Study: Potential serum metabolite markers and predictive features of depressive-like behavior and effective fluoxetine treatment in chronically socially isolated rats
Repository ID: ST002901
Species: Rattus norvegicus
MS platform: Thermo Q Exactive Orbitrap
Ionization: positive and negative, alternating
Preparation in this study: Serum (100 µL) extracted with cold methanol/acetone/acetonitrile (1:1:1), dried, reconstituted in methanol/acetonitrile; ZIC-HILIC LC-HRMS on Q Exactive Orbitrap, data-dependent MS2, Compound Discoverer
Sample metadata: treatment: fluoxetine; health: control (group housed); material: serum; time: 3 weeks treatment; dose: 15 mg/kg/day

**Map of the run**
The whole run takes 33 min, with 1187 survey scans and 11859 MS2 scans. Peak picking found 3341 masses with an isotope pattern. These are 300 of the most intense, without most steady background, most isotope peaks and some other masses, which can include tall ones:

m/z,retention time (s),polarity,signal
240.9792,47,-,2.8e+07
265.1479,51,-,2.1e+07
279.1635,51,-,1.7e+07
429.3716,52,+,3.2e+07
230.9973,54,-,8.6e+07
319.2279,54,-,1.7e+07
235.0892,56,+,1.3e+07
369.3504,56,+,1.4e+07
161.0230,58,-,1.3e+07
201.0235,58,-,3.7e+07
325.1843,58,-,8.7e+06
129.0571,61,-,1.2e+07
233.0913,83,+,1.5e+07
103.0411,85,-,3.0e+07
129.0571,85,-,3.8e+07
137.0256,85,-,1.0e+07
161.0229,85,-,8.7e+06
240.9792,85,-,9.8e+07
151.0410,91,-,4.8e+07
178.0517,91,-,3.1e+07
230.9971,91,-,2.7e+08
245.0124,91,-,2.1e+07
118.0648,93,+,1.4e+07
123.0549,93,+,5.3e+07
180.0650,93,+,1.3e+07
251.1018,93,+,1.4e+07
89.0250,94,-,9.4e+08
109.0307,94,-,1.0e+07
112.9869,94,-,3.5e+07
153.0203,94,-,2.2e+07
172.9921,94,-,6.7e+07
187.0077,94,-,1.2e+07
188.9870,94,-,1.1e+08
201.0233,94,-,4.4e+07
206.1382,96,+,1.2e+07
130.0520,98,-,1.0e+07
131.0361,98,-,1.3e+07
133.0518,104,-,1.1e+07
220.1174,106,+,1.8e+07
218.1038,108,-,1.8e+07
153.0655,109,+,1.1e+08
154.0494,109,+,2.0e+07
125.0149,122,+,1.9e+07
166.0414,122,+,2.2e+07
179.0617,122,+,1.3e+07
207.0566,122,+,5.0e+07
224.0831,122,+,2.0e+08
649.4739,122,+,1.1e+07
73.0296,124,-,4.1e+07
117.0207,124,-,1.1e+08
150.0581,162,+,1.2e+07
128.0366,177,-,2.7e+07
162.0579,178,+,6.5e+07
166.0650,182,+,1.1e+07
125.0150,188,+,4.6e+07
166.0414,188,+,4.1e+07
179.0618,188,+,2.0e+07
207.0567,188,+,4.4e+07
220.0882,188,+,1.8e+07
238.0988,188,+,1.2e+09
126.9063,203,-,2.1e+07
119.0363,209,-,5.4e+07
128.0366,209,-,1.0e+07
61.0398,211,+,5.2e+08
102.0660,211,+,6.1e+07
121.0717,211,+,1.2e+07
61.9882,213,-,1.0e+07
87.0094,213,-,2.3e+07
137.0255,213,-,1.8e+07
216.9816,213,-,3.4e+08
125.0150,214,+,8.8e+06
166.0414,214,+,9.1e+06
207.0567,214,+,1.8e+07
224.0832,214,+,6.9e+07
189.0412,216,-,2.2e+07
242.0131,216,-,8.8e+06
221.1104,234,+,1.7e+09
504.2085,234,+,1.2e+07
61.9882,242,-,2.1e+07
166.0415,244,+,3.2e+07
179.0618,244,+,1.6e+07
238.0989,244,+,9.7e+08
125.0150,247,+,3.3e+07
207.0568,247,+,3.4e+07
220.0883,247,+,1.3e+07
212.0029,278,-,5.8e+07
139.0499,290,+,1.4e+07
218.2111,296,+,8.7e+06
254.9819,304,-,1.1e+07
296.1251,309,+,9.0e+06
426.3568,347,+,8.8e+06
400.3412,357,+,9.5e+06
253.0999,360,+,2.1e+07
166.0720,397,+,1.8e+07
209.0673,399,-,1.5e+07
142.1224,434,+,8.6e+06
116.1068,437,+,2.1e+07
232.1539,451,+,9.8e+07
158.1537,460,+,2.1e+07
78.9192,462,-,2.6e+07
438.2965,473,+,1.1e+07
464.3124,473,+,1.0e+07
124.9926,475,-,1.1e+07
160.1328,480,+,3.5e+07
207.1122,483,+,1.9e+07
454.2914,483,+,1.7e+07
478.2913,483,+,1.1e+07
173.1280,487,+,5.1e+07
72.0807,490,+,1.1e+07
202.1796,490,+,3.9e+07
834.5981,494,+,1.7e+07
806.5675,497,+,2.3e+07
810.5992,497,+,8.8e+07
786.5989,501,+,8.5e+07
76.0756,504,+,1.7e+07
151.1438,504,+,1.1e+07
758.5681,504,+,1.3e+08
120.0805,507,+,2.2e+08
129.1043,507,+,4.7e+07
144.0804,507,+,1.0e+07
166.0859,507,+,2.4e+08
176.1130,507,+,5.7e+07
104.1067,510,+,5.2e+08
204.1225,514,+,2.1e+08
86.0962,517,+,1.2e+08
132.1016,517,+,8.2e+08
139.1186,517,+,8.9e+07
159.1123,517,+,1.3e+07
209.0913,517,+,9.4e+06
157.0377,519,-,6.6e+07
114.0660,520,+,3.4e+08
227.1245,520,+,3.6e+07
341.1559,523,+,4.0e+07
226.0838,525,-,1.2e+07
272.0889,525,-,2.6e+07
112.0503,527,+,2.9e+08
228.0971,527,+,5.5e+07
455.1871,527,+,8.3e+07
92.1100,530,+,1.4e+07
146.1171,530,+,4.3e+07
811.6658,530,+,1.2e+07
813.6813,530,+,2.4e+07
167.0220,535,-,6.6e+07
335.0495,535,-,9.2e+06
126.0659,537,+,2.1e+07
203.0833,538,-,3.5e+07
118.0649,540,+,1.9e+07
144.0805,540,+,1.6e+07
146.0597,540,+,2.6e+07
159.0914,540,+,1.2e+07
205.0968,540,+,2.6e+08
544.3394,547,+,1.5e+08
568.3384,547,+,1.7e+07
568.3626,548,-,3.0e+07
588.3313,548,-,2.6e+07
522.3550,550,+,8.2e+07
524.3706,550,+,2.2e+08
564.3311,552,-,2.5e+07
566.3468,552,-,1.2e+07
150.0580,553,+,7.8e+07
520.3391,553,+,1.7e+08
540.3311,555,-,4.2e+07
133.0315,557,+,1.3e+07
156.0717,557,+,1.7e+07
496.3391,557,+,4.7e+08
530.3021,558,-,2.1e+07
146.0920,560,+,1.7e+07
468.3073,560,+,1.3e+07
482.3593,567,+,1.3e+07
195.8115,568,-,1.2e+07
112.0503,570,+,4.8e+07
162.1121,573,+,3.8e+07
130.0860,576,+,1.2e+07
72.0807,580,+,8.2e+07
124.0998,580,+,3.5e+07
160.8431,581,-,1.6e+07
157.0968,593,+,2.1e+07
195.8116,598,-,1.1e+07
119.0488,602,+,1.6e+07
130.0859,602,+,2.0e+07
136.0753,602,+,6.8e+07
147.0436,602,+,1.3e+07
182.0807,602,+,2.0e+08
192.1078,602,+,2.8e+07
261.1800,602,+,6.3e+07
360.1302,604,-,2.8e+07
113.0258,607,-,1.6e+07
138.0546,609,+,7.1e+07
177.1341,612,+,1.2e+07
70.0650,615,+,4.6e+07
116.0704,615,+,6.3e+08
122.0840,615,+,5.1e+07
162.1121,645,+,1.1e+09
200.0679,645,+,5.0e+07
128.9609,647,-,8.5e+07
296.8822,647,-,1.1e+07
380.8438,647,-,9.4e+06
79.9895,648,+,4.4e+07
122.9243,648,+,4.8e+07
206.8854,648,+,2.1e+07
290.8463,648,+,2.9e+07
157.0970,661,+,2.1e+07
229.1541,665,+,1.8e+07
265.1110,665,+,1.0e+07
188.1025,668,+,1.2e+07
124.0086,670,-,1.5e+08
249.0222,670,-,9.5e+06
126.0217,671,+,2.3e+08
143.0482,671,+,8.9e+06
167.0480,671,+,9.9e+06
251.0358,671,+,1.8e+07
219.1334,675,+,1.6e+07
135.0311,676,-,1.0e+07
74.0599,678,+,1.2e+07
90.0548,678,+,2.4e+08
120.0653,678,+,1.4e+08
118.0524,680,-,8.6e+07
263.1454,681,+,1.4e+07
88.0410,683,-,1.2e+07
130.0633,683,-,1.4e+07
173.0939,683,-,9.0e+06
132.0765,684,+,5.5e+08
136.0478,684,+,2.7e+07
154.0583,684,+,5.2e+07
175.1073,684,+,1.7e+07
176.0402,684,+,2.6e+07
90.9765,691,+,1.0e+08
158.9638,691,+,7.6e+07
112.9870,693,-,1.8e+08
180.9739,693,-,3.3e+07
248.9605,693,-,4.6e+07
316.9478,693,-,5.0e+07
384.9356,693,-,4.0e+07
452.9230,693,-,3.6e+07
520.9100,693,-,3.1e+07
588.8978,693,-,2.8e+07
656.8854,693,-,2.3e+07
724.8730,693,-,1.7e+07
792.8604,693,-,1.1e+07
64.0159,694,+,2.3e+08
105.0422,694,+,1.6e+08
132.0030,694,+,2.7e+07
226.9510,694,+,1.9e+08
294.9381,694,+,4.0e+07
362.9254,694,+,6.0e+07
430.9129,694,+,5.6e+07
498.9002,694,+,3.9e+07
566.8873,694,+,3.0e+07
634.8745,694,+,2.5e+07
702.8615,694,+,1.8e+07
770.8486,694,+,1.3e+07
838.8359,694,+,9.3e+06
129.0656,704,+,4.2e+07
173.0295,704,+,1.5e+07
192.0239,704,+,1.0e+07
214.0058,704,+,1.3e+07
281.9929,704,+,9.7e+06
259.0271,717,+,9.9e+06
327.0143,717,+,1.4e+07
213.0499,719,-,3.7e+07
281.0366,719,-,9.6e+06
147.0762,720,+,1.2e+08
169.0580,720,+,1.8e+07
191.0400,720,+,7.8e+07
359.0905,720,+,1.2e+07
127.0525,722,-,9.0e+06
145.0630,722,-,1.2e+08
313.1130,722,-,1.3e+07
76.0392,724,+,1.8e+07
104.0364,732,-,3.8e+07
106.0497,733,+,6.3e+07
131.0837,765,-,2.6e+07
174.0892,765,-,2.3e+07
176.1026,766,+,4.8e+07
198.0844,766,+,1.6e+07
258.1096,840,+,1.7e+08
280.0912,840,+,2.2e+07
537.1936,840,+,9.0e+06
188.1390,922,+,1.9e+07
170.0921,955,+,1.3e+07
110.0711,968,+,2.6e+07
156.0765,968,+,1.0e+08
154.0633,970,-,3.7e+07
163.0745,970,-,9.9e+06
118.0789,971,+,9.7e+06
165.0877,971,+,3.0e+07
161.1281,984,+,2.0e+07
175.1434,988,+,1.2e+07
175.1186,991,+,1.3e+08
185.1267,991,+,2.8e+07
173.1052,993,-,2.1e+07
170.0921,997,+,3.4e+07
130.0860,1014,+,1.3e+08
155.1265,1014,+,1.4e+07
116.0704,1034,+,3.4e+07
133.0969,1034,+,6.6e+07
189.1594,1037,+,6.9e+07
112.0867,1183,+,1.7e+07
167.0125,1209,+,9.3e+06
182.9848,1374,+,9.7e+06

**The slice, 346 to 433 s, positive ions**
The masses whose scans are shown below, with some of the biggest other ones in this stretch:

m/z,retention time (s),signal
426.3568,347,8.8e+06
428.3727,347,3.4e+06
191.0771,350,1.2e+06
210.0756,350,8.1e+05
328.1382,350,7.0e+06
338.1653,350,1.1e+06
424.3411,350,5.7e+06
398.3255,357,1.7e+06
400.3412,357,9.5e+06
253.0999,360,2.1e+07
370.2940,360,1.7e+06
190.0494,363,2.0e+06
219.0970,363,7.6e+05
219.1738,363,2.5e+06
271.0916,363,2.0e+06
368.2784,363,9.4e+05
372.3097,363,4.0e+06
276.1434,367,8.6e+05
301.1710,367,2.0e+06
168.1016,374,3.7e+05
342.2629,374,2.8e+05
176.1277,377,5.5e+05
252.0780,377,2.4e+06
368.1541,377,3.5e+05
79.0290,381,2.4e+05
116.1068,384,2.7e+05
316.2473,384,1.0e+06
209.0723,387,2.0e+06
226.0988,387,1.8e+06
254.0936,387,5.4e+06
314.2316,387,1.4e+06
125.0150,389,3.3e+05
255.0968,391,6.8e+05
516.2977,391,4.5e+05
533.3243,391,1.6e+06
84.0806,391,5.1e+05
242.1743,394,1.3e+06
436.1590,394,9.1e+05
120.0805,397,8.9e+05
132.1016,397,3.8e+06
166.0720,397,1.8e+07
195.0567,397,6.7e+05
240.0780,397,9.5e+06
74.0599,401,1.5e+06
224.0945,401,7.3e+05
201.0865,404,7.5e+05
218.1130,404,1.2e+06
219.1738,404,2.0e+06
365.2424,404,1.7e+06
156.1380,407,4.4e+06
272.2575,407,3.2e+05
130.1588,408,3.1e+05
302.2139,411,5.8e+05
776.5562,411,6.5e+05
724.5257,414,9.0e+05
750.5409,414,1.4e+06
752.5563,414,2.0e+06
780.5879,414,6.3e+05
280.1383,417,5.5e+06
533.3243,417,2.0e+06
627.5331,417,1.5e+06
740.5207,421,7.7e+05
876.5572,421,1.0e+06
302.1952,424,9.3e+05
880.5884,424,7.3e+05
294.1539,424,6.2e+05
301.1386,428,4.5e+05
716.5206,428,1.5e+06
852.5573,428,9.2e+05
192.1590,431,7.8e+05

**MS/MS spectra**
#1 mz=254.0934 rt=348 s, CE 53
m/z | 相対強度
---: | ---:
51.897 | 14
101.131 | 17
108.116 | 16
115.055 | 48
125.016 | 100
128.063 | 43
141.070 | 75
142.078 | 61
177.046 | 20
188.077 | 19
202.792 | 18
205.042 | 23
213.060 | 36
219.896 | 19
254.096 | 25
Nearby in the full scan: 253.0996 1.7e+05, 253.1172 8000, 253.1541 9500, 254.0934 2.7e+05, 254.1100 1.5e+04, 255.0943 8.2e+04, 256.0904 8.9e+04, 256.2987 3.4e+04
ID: Ion formula probably C13H17ClNO2+. (p = 0.82).
Fragment ions: 254.096: C13H17ClNO2+ (precursor); 205.042: C12H10ClO+; 177.046: C11H10Cl+ (C2H7NO2 lost); 142.078: C11H10+•; 141.070: C11H9+; 128.063: C10H8+•; 125.016: C7H6Cl+; 115.055: C9H7+

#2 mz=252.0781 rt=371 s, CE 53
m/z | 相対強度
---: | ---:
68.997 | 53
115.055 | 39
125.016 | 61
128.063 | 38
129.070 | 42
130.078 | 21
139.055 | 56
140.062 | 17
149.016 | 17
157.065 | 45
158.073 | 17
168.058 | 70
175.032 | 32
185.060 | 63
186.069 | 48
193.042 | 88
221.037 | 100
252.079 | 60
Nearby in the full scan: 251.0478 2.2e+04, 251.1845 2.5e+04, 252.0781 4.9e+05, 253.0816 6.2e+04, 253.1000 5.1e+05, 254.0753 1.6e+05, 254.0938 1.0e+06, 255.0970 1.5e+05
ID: Ion C13H15ClNO2+, likely [M+H]+ of C13H14ClNO2; structure open. (p = 0.95).
Fragment ions: 252.079: C13H15ClNO2+ (precursor); 221.037: C12H10ClO2+ (CH5N lost); 193.042: C11H10ClO+ (C2H5NO lost); 186.069: C9H13ClNO+ (C4H2O lost); 185.060: C9H12ClNO+•; 175.032: C11H8Cl+ (C2H7NO2 lost); 168.058: C9H11ClN+ (C4H4O2 lost); 157.065: C11H9O+ (C2H6ClNO lost); 149.016: C9H6Cl+; 140.062: C11H8+•; 139.055: C11H7+; 130.078: C10H10+•; 129.070: C10H9+; 128.063: C10H8+•; 125.016: C7H6Cl+; 115.055: C9H7+; 68.997: C3HO2+

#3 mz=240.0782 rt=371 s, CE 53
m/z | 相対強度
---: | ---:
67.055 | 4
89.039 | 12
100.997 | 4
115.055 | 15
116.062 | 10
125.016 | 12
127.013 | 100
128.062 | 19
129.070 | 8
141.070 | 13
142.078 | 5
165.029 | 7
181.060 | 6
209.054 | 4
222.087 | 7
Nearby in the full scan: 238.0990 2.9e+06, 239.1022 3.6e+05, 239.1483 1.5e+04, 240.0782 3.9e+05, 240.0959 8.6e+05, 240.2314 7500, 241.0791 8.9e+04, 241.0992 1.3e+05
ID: The ion is C12H15ClNO2+. Much of the strong signal is not assigned to this ion. The spectrum may be mixed.

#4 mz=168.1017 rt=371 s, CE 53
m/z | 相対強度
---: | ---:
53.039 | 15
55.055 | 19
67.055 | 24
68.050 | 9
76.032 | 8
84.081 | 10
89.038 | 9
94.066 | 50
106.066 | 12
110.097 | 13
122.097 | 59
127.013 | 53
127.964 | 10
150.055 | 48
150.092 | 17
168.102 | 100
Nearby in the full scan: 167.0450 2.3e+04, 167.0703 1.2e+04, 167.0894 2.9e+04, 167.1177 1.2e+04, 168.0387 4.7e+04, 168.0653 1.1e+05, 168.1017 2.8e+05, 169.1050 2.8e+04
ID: The ion is C9H14NO2+. (p = 0.98).
Candidates, with the chance of each: Ecgonine, CN1C2CCC1C(C(=O)O)C(O)C2 as [M+H-H2O]+: 26%; CC1=CC(C2CCCN2)OC1=O as [M+H]+: 5%; none of these: 69%
Fragment ions: 168.102: C9H14NO2+ (precursor); 150.092: C9H12NO+ (H2O lost); 122.097: C8H12N+ (CH2O2 lost); 110.097: C7H12N+ (C2H2O2 lost); 106.066: C7H8N+ (C2H6O2 lost); 94.066: C6H8N+ (C3H6O2 lost); 89.038: C7H5+; 84.081: C5H10N+ (C4H4O2 lost); 68.050: C4H6N+; 67.055: C5H7+; 55.055: C4H7+; 53.039: C4H5+

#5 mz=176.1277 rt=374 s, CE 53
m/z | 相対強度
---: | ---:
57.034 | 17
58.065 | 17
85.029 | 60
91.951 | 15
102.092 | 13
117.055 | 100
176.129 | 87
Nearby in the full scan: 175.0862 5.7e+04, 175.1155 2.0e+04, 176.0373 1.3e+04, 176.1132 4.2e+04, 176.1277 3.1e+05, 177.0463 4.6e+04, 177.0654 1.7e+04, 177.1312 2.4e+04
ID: Ion C8H18NO3+, likely [M]+ of C8H18NO3; structure open. (p = 0.79).
Candidates for C8H18NO3 [M]+, with the chance of each: [(2R)-2-hydroxy-4-methoxy-4-oxobutyl]-trimethylazanium, COC(=O)CC(O)C[N+](C)(C)C: 49%; none of these: 51%
Fragment ions: 176.129: C8H18NO3+ (precursor); 117.055: C5H9O3+ (C3H9N lost); 102.092: C5H12NO+ (C3H6O2 lost); 85.029: C4H5O2+; 58.065: C3H8N+; 57.034: C3H5O+

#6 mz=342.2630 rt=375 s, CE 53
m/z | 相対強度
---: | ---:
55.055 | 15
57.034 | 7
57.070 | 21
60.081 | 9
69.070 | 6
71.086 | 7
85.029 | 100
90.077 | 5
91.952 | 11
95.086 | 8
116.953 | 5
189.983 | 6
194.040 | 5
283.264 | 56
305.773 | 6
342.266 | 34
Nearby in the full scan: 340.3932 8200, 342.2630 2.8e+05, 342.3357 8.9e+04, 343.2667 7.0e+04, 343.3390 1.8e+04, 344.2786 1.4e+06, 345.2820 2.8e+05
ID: The ion is C19H36NO4+. (p = 1.00). Class: Fatty Acyls.
Fragment ions: 342.266: C19H36NO4+ (precursor); 283.264: C18H35O2+ (CHNO2 lost); 95.086: C7H11+; 85.029: C4H5O2+; 71.086: C5H11+; 69.070: C5H9+; 60.081: C3H10N+; 57.070: C4H9+; 57.034: C3H5O+; 55.055: C4H7+

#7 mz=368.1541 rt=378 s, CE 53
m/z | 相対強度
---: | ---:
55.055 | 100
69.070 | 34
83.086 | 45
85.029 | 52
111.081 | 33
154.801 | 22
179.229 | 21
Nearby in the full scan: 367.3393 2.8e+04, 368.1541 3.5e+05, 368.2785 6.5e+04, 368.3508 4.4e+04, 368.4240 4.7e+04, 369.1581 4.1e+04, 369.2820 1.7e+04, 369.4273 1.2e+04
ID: Precursor ion composition C14H26NO10+; no structure assigned.
Fragment ions: 111.081: C7H11O+; 85.029: C4H5O2+; 83.086: C6H11+; 69.070: C5H9+; 55.055: C4H7+

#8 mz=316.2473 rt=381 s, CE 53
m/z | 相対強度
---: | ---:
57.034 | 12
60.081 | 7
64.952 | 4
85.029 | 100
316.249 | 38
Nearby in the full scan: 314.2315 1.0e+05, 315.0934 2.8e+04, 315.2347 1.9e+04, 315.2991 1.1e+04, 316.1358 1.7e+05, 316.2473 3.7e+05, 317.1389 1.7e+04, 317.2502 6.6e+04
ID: The ion is C17H34NO4+. (p = 1.00). Class: Fatty Acyls.
Fragment ions: 316.249: C17H34NO4+ (precursor); 85.029: C4H5O2+; 60.081: C3H10N+; 57.034: C3H5O+

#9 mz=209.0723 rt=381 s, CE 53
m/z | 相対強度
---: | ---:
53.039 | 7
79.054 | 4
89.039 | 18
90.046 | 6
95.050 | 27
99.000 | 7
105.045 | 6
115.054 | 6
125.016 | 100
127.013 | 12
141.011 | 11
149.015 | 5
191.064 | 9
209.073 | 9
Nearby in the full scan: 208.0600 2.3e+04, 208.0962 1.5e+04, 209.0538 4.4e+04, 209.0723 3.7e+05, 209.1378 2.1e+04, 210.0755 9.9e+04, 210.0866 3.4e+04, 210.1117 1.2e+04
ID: The ion is C12H14ClO+. (p = 0.97).
Candidates for C12H13ClO [M+H]+, with the chance of each: 6-(2-chlorophenyl)bicyclo[3.1.0]hexan-6-ol, OC1(c2ccccc2Cl)C2CCCC21: 5%; (2-chlorophenyl)-cyclopentylmethanone, O=C(c1ccccc1Cl)C1CCCC1: 4%; 1-(2-chlorophenyl)cyclopentane-1-carbaldehyde, O=CC1(c2ccccc2Cl)CCCC1: 4%; 2-(2-chlorophenyl)cyclohexan-1-one, O=C1CCCCC1c1ccccc1Cl: 3%; none of these: 84%
Fragment ions: 209.073: C12H14ClO+ (precursor); 191.064: C12H12Cl+ (H2O lost); 149.015: C9H6Cl+ (C3H8O lost); 141.011: C7H6ClO+ (C5H8 lost); 125.016: C7H6Cl+ (C5H8O lost); 115.054: C9H7+ (C3H7ClO lost); 99.000: C5H4Cl+; 95.050: C6H7O+; 89.039: C7H5+; 79.054: C6H7+; 53.039: C4H5+

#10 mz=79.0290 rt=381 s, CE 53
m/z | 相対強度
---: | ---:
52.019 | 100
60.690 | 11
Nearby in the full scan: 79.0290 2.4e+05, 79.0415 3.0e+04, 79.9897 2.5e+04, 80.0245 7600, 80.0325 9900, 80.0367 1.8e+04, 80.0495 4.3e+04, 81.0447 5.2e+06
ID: Ion C4H3N2+, likely [M+H]+ of C4H2N2; structure open. This scan alone may not settle the call. (p = 0.78).
Fragment ions: 52.019: C3H2N+ (HCN lost)

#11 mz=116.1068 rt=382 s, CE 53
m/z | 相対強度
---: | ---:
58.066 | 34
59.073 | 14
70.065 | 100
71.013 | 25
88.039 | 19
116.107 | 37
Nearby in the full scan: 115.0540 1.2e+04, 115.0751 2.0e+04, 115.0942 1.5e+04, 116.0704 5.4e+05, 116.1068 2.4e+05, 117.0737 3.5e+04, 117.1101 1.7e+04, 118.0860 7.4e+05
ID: The ion is C6H14NO+. (p = 1.00).
Fragment ions: 116.107: C6H14NO+ (precursor); 70.065: C4H8N+ (C2H6O lost); 58.066: C3H8N+ (C3H6O lost)

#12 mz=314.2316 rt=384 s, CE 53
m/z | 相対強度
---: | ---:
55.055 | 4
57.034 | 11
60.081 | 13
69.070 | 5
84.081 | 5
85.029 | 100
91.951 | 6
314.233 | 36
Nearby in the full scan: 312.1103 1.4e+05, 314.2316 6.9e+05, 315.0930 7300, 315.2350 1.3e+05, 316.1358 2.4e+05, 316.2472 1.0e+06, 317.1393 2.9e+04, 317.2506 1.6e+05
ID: The ion is C17H32NO4+. (p = 1.00). Class: Fatty Acyls.
Fragment ions: 314.233: C17H32NO4+ (precursor); 85.029: C4H5O2+; 84.081: C5H10N+; 69.070: C5H9+; 60.081: C3H10N+; 57.034: C3H5O+; 55.055: C4H7+

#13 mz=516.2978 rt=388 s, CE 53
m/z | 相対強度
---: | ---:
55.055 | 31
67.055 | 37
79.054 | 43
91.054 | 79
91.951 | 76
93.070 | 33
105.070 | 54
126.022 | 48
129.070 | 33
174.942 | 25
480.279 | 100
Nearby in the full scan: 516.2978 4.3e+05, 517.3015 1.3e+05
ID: Ion C26H46NO7S+, likely [M+H]+ of C26H45NO7S; structure open. (p = 0.92).
Candidates for C26H45NO7S [M+H]+, with the chance of each: taurohyocholic acid, CC(CCC(=O)NCCS(=O)(=O)O)C1CCC2C3C(O)C(O)C4CC(O)CCC4(C)C3CCC12C: 8%; Taurocholic acid, CC(CCC(=O)NCCS(=O)(=O)O)C1CCC2C3C(O)CC4CC(O)CCC4(C)C3CC(O)C12C: 6%; CC(CCC(=O)NCCS(=O)(=O)O)C1CCC2C3C(O)CC4CC(O)CCC4(C)C3(O)CCC12C: 4%; CC(CC(O)C(=O)NCCS(=O)(=O)O)C1CCC2C3C(O)CC4CC(O)CCC4(C)C3CCC12C: 3%; none of these: 79%
Fragment ions: 480.279: C26H42NO5S+ (2 H2O lost); 129.070: C10H9+; 126.022: C2H8NO3S+; 105.070: C8H9+; 93.070: C7H9+; 91.054: C7H7+; 79.054: C6H7+; 67.055: C5H7+; 55.055: C4H7+

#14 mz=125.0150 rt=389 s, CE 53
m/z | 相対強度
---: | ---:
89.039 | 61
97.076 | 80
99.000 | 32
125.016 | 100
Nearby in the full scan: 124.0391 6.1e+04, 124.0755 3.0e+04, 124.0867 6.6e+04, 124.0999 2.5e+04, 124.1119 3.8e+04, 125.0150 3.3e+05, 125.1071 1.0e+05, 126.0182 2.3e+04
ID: The ion is C7H6Cl+. This scan alone may not settle the call. (p = 0.96).
Fragment ions: 125.016: C7H6Cl+ (precursor); 99.000: C5H4Cl+ (C2H2 lost); 89.039: C7H5+ (HCl lost)

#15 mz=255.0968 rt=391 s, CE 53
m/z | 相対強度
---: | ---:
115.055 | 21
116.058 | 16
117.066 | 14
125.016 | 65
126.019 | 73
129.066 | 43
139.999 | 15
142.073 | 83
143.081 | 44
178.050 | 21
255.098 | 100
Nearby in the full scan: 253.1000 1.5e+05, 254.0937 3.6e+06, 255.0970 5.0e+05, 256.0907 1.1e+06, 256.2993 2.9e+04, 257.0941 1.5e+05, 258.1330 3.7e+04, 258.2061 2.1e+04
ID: The ion is C13H17ClNO2+. The selected precursor is its M+1 isotope peak.

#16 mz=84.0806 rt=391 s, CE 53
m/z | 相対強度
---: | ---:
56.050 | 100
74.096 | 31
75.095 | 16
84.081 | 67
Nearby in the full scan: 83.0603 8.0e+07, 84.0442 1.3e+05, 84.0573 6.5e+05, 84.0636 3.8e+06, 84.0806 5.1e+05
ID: Ion C5H10N+, likely [M+H]+ of C5H9N; structure open. (p = 0.83) The spectrum may be mixed.
Candidates for C5H9N [M+H]+, with the chance of each: Pentanenitrile, CCCCC#N: 33%; 2-Methylbutyronitrile, CCC(C)C#N: 6%; 1-methyl-1-azaspiro[2.2]pentane, CN1CC12CC2: 4%; none of these: 57%
Fragment ions: 84.081: C5H10N+ (precursor); 56.050: C3H6N+ (C2H4 lost)

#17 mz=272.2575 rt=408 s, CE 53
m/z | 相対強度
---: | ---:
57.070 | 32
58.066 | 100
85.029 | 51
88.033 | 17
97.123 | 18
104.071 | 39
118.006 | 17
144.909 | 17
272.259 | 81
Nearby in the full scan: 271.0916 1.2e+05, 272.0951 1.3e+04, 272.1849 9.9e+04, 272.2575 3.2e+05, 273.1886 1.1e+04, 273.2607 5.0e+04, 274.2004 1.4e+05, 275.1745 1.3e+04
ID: Tentatively 2-(Dodecyldimethylammonio)acetate, CCCCCCCCCCCC[N+](C)(C)CC(=O)[O-] or a related isomer (C16H33NO2, [M+H]+). (p = 0.62). Class: Carboxylic acids and derivatives.
Fragment ions: 272.259: C16H34NO2+ (precursor); 104.071: C4H10NO2+; 85.029: C4H5O2+; 58.066: C3H8N+; 57.070: C4H9+

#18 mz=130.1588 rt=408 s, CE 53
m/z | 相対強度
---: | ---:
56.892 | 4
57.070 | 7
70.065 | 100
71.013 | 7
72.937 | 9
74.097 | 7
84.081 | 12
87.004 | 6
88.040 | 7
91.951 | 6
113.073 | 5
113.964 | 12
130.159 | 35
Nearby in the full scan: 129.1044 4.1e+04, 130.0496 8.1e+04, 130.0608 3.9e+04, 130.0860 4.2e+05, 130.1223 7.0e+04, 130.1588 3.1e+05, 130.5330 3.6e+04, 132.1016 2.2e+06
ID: The ion is C8H20N+. This scan alone may not settle the call. The spectrum may be mixed.

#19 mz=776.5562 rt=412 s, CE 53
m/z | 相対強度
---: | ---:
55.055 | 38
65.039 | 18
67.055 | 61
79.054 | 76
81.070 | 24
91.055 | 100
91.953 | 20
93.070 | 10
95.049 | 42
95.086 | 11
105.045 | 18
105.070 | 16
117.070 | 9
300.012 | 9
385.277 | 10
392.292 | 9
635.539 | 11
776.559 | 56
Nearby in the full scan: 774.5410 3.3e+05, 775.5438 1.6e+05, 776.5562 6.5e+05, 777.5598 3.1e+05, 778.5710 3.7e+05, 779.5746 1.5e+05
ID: Ion formula probably C45H79NO7P+. (p = 0.59).
Fragment ions: 776.559: C45H79NO7P+ (precursor); 117.070: C9H9+; 105.070: C8H9+; 95.086: C7H11+; 95.049: C6H7O+; 93.070: C7H9+; 91.055: C7H7+; 81.070: C6H9+; 79.054: C6H7+; 67.055: C5H7+; 65.039: C5H5+; 55.055: C4H7+

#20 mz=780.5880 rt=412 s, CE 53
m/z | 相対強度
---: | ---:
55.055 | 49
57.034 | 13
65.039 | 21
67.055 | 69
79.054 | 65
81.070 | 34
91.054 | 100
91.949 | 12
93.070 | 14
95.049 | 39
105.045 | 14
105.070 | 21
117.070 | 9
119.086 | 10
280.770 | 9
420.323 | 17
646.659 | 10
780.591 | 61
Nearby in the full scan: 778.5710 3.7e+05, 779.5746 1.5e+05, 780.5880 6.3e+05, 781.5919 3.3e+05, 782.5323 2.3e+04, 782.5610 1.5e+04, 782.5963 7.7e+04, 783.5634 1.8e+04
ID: Ion formula probably C45H83NO7P+. (p = 0.59).
Fragment ions: 780.591: C45H83NO7P+ (precursor); 420.323: C26H44O4+•; 119.086: C9H11+; 117.070: C9H9+; 105.070: C8H9+; 95.049: C6H7O+; 93.070: C7H9+; 91.054: C7H7+; 81.070: C6H9+; 79.054: C6H7+; 67.055: C5H7+; 65.039: C5H5+; 57.034: C3H5O+; 55.055: C4H7+

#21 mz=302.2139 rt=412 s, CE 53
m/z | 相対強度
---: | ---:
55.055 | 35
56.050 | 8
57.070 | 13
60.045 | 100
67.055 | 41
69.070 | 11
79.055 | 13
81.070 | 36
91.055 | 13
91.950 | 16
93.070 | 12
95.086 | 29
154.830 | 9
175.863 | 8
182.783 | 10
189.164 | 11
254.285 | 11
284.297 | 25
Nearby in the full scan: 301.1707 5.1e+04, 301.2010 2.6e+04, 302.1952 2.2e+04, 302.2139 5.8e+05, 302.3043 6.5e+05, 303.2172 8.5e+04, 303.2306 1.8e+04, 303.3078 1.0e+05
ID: Ion formula probably C16H32NO2S+. (p = 0.74) The spectrum may be mixed.
Fragment ions: 189.164: C14H21+; 95.086: C7H11+; 93.070: C7H9+; 91.055: C7H7+; 81.070: C6H9+; 79.055: C6H7+; 69.070: C5H9+; 67.055: C5H7+; 60.045: C2H6NO+; 57.070: C4H9+; 56.050: C3H6N+; 55.055: C4H7+

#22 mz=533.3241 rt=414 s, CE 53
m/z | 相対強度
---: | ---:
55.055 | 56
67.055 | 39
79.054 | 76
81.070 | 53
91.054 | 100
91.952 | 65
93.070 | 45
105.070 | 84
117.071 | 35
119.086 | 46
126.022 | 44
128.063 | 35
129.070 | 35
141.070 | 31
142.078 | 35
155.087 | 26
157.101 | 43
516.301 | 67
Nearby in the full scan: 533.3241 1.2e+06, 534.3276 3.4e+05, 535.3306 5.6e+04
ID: Ion C26H49N2O7S+, likely [M+NH4]+ of C26H45NO7S; structure open. (p = 0.73).
Candidates for C26H45NO7S [M+NH4]+, with the chance of each: CC(CCC(=O)O)C1CCC2C3C(O)CC4CC(NCCS(=O)(=O)O)CCC4(C)C3CC(O)C12C: 6%; Taurocholic acid, CC(CCC(=O)NCCS(=O)(=O)O)C1CCC2C3C(O)CC4CC(O)CCC4(C)C3CC(O)C12C: 4%; taurohyocholic acid, CC(CCC(=O)NCCS(=O)(=O)O)C1CCC2C3C(O)C(O)C4CC(O)CCC4(C)C3CCC12C: 3%; none of these: 87%
Fragment ions: 516.301: C26H46NO7S+ (NH3 lost); 157.101: C12H13+; 155.087: C12H11+; 142.078: C11H10+•; 141.070: C11H9+; 129.070: C10H9+; 128.063: C10H8+•; 126.022: C2H8NO3S+; 119.086: C9H11+; 117.071: C9H9+; 105.070: C8H9+; 93.070: C7H9+; 91.054: C7H7+; 81.070: C6H9+; 79.054: C6H7+; 67.055: C5H7+; 55.055: C4H7+

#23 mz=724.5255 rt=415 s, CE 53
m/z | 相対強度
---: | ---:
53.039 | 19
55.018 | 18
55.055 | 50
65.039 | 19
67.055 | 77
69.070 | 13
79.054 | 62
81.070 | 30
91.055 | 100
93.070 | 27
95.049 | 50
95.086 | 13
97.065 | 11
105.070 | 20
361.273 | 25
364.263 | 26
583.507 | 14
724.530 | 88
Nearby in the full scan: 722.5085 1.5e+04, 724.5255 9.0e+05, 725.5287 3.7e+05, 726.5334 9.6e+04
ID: Ion C41H75NO7P+, likely [M+H]+ of C41H74NO7P; structure open. (p = 0.96).
Fragment ions: 724.530: C41H75NO7P+ (precursor); 364.263: C18H39NO4P+; 105.070: C8H9+; 97.065: C6H9O+; 95.086: C7H11+; 95.049: C6H7O+; 93.070: C7H9+; 91.055: C7H7+; 81.070: C6H9+; 79.054: C6H7+; 69.070: C5H9+; 67.055: C5H7+; 65.039: C5H5+; 55.055: C4H7+; 55.018: C3H3O+; 53.039: C4H5+

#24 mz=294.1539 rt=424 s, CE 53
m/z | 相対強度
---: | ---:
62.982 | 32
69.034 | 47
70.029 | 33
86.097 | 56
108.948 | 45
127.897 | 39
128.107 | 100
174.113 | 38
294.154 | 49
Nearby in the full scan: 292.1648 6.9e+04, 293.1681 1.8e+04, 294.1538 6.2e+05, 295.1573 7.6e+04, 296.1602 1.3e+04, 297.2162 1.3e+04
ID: Ion formula probably C12H24NO7+. (p = 0.65).
Candidates for C12H23NO7 [M+H]+, with the chance of each: CC(C)CC(NC1OC(CO)C(O)C(O)C1O)C(=O)O: 5%; 2-[(2,3,4,5-tetrahydroxyoxan-2-yl)methylamino]hexanoic acid, CCCCC(NCC1(O)OCC(O)C(O)C1O)C(=O)O: 4%; CC(C)CC(N)C(=O)OC1C(O)C(O)OC(CO)C1O: 4%; none of these: 87%
Fragment ions: 294.154: C12H24NO7+ (precursor); 174.113: C8H16NO3+; 128.107: C7H14NO+; 86.097: C5H12N+; 70.029: C3H4NO+; 69.034: C4H5O+

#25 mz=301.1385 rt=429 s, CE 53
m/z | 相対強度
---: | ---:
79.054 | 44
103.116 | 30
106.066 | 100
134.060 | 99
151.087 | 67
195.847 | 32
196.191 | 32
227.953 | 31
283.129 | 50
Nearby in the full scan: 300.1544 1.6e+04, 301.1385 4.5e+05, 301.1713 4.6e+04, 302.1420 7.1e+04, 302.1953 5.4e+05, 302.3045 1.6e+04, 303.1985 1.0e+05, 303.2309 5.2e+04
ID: Ion formula probably C13H21N2O6+. (p = 0.72).
Fragment ions: 151.087: C8H11N2O+; 134.060: C8H8NO+; 106.066: C7H8N+; 79.054: C6H7+

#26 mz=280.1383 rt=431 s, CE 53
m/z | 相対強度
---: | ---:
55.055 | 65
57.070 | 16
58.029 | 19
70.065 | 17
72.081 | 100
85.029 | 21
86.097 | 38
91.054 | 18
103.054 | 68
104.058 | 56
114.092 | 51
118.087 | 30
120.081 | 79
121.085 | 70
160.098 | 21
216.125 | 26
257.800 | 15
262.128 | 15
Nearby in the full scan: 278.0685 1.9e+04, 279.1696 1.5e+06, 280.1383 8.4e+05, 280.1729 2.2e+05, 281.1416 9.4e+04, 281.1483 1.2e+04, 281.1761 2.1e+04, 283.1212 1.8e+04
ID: Ion C11H22NO7+, likely [M+H]+ of C11H21NO7; structure open. This scan alone may not settle the call. (p = 0.84).
Candidates for C11H21NO7 [M+H]+, with the chance of each: CC(C)C(NC1OC(CO)C(O)C(O)C1O)C(=O)O: 14%; CC(C)C(NC(C=O)C(O)C(O)C(O)CO)C(=O)O: 11%; Fructosyl valine, CC(C)C(NC1(CO)OC(CO)C(O)C1O)C(=O)O: 4%; CC(C)C(N)C(=O)OC(C=O)C(O)C(O)C(O)CO: 3%; none of these: 68%
Fragment ions: 160.098: C7H14NO3+; 120.081: C8H10N+; 118.087: C5H12NO2+; 114.092: C6H12NO+; 103.054: C8H7+; 91.054: C7H7+; 86.097: C5H12N+; 85.029: C4H5O2+; 72.081: C4H10N+; 70.065: C4H8N+; 58.029: C2H4NO+; 57.070: C4H9+; 55.055: C4H7+

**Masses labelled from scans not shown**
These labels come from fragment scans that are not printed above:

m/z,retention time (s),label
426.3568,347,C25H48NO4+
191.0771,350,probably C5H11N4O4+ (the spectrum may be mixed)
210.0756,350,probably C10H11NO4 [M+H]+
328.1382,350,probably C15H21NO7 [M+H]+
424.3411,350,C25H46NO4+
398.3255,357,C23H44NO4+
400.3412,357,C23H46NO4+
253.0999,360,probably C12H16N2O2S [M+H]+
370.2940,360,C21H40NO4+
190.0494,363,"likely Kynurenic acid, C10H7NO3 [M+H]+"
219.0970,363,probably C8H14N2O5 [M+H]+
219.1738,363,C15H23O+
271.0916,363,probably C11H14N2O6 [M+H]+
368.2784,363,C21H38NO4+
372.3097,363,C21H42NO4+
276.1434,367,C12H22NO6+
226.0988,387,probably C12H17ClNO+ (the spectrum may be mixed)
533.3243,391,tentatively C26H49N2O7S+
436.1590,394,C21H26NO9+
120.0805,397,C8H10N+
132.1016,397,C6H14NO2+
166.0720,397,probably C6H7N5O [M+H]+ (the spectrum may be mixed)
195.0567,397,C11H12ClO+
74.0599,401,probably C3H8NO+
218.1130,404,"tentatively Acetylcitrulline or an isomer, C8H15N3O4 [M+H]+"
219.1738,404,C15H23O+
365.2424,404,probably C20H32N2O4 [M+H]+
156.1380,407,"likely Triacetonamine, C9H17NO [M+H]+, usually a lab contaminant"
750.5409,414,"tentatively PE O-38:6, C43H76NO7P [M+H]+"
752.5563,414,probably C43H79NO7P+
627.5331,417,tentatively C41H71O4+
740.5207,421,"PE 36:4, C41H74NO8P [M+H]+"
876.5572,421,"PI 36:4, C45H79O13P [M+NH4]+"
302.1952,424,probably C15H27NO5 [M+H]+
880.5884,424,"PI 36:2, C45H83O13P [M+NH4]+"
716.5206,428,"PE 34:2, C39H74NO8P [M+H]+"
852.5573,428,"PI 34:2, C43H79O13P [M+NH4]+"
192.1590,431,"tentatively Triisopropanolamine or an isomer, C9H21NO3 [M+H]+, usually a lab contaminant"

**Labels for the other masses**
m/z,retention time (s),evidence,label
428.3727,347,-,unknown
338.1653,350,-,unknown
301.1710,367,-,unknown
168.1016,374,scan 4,C9H14NO2+
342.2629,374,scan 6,C19H36NO4+
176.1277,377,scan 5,probably C8H18NO3 [M]+
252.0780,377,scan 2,probably C13H14ClNO2 [M+H]+
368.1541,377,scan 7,C14H26NO10+
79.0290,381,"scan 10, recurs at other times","probably C4H2N2 [M+H]+ (perhaps background, or a peak's tail)"
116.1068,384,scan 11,C6H14NO+
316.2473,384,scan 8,C17H34NO4+
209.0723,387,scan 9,C12H14ClO+
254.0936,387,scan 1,tentatively C13H17ClNO2+
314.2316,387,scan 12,C17H32NO4+
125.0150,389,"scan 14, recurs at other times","probably C7H6Cl+ (perhaps background, or a peak's tail)"
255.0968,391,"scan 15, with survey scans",probably an isotope peak of 254.0936
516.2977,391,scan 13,probably C26H45NO7S [M+H]+
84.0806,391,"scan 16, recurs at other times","probably C5H9N [M+H]+ (the spectrum may be mixed) (perhaps background, or a peak's tail)"
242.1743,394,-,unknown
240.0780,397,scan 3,probably C12H15ClNO2+ (the spectrum may be mixed)
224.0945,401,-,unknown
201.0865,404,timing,probably [M+H-NH3]+ of the molecule that gives 218.1130 (tentatively Acetylcitrulline or an isomer)
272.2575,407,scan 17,"tentatively 2-(Dodecyldimethylammonio)acetate or an isomer, C16H33NO2 [M+H]+, usually a lab contaminant"
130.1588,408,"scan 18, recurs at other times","probably C8H20N+ (the spectrum may be mixed) (perhaps background, or a peak's tail)"
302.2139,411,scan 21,tentatively C16H32NO2S+ (the spectrum may be mixed)
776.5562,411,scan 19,tentatively C45H79NO7P+
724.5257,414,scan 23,probably C41H74NO7P [M+H]+
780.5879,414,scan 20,tentatively C45H83NO7P+
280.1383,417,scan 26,probably C11H21NO7 [M+H]+
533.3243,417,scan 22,probably C26H45NO7S [M+NH4]+
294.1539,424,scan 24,tentatively C12H24NO7+
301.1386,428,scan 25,tentatively C13H21N2O6+

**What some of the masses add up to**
- At 404 s, 2 masses probably come from one molecule, tentatively Acetylcitrulline or an isomer (C8H15N3O4): 218.1130 [M+H]+ and 201.0865 [M+H-NH3]+.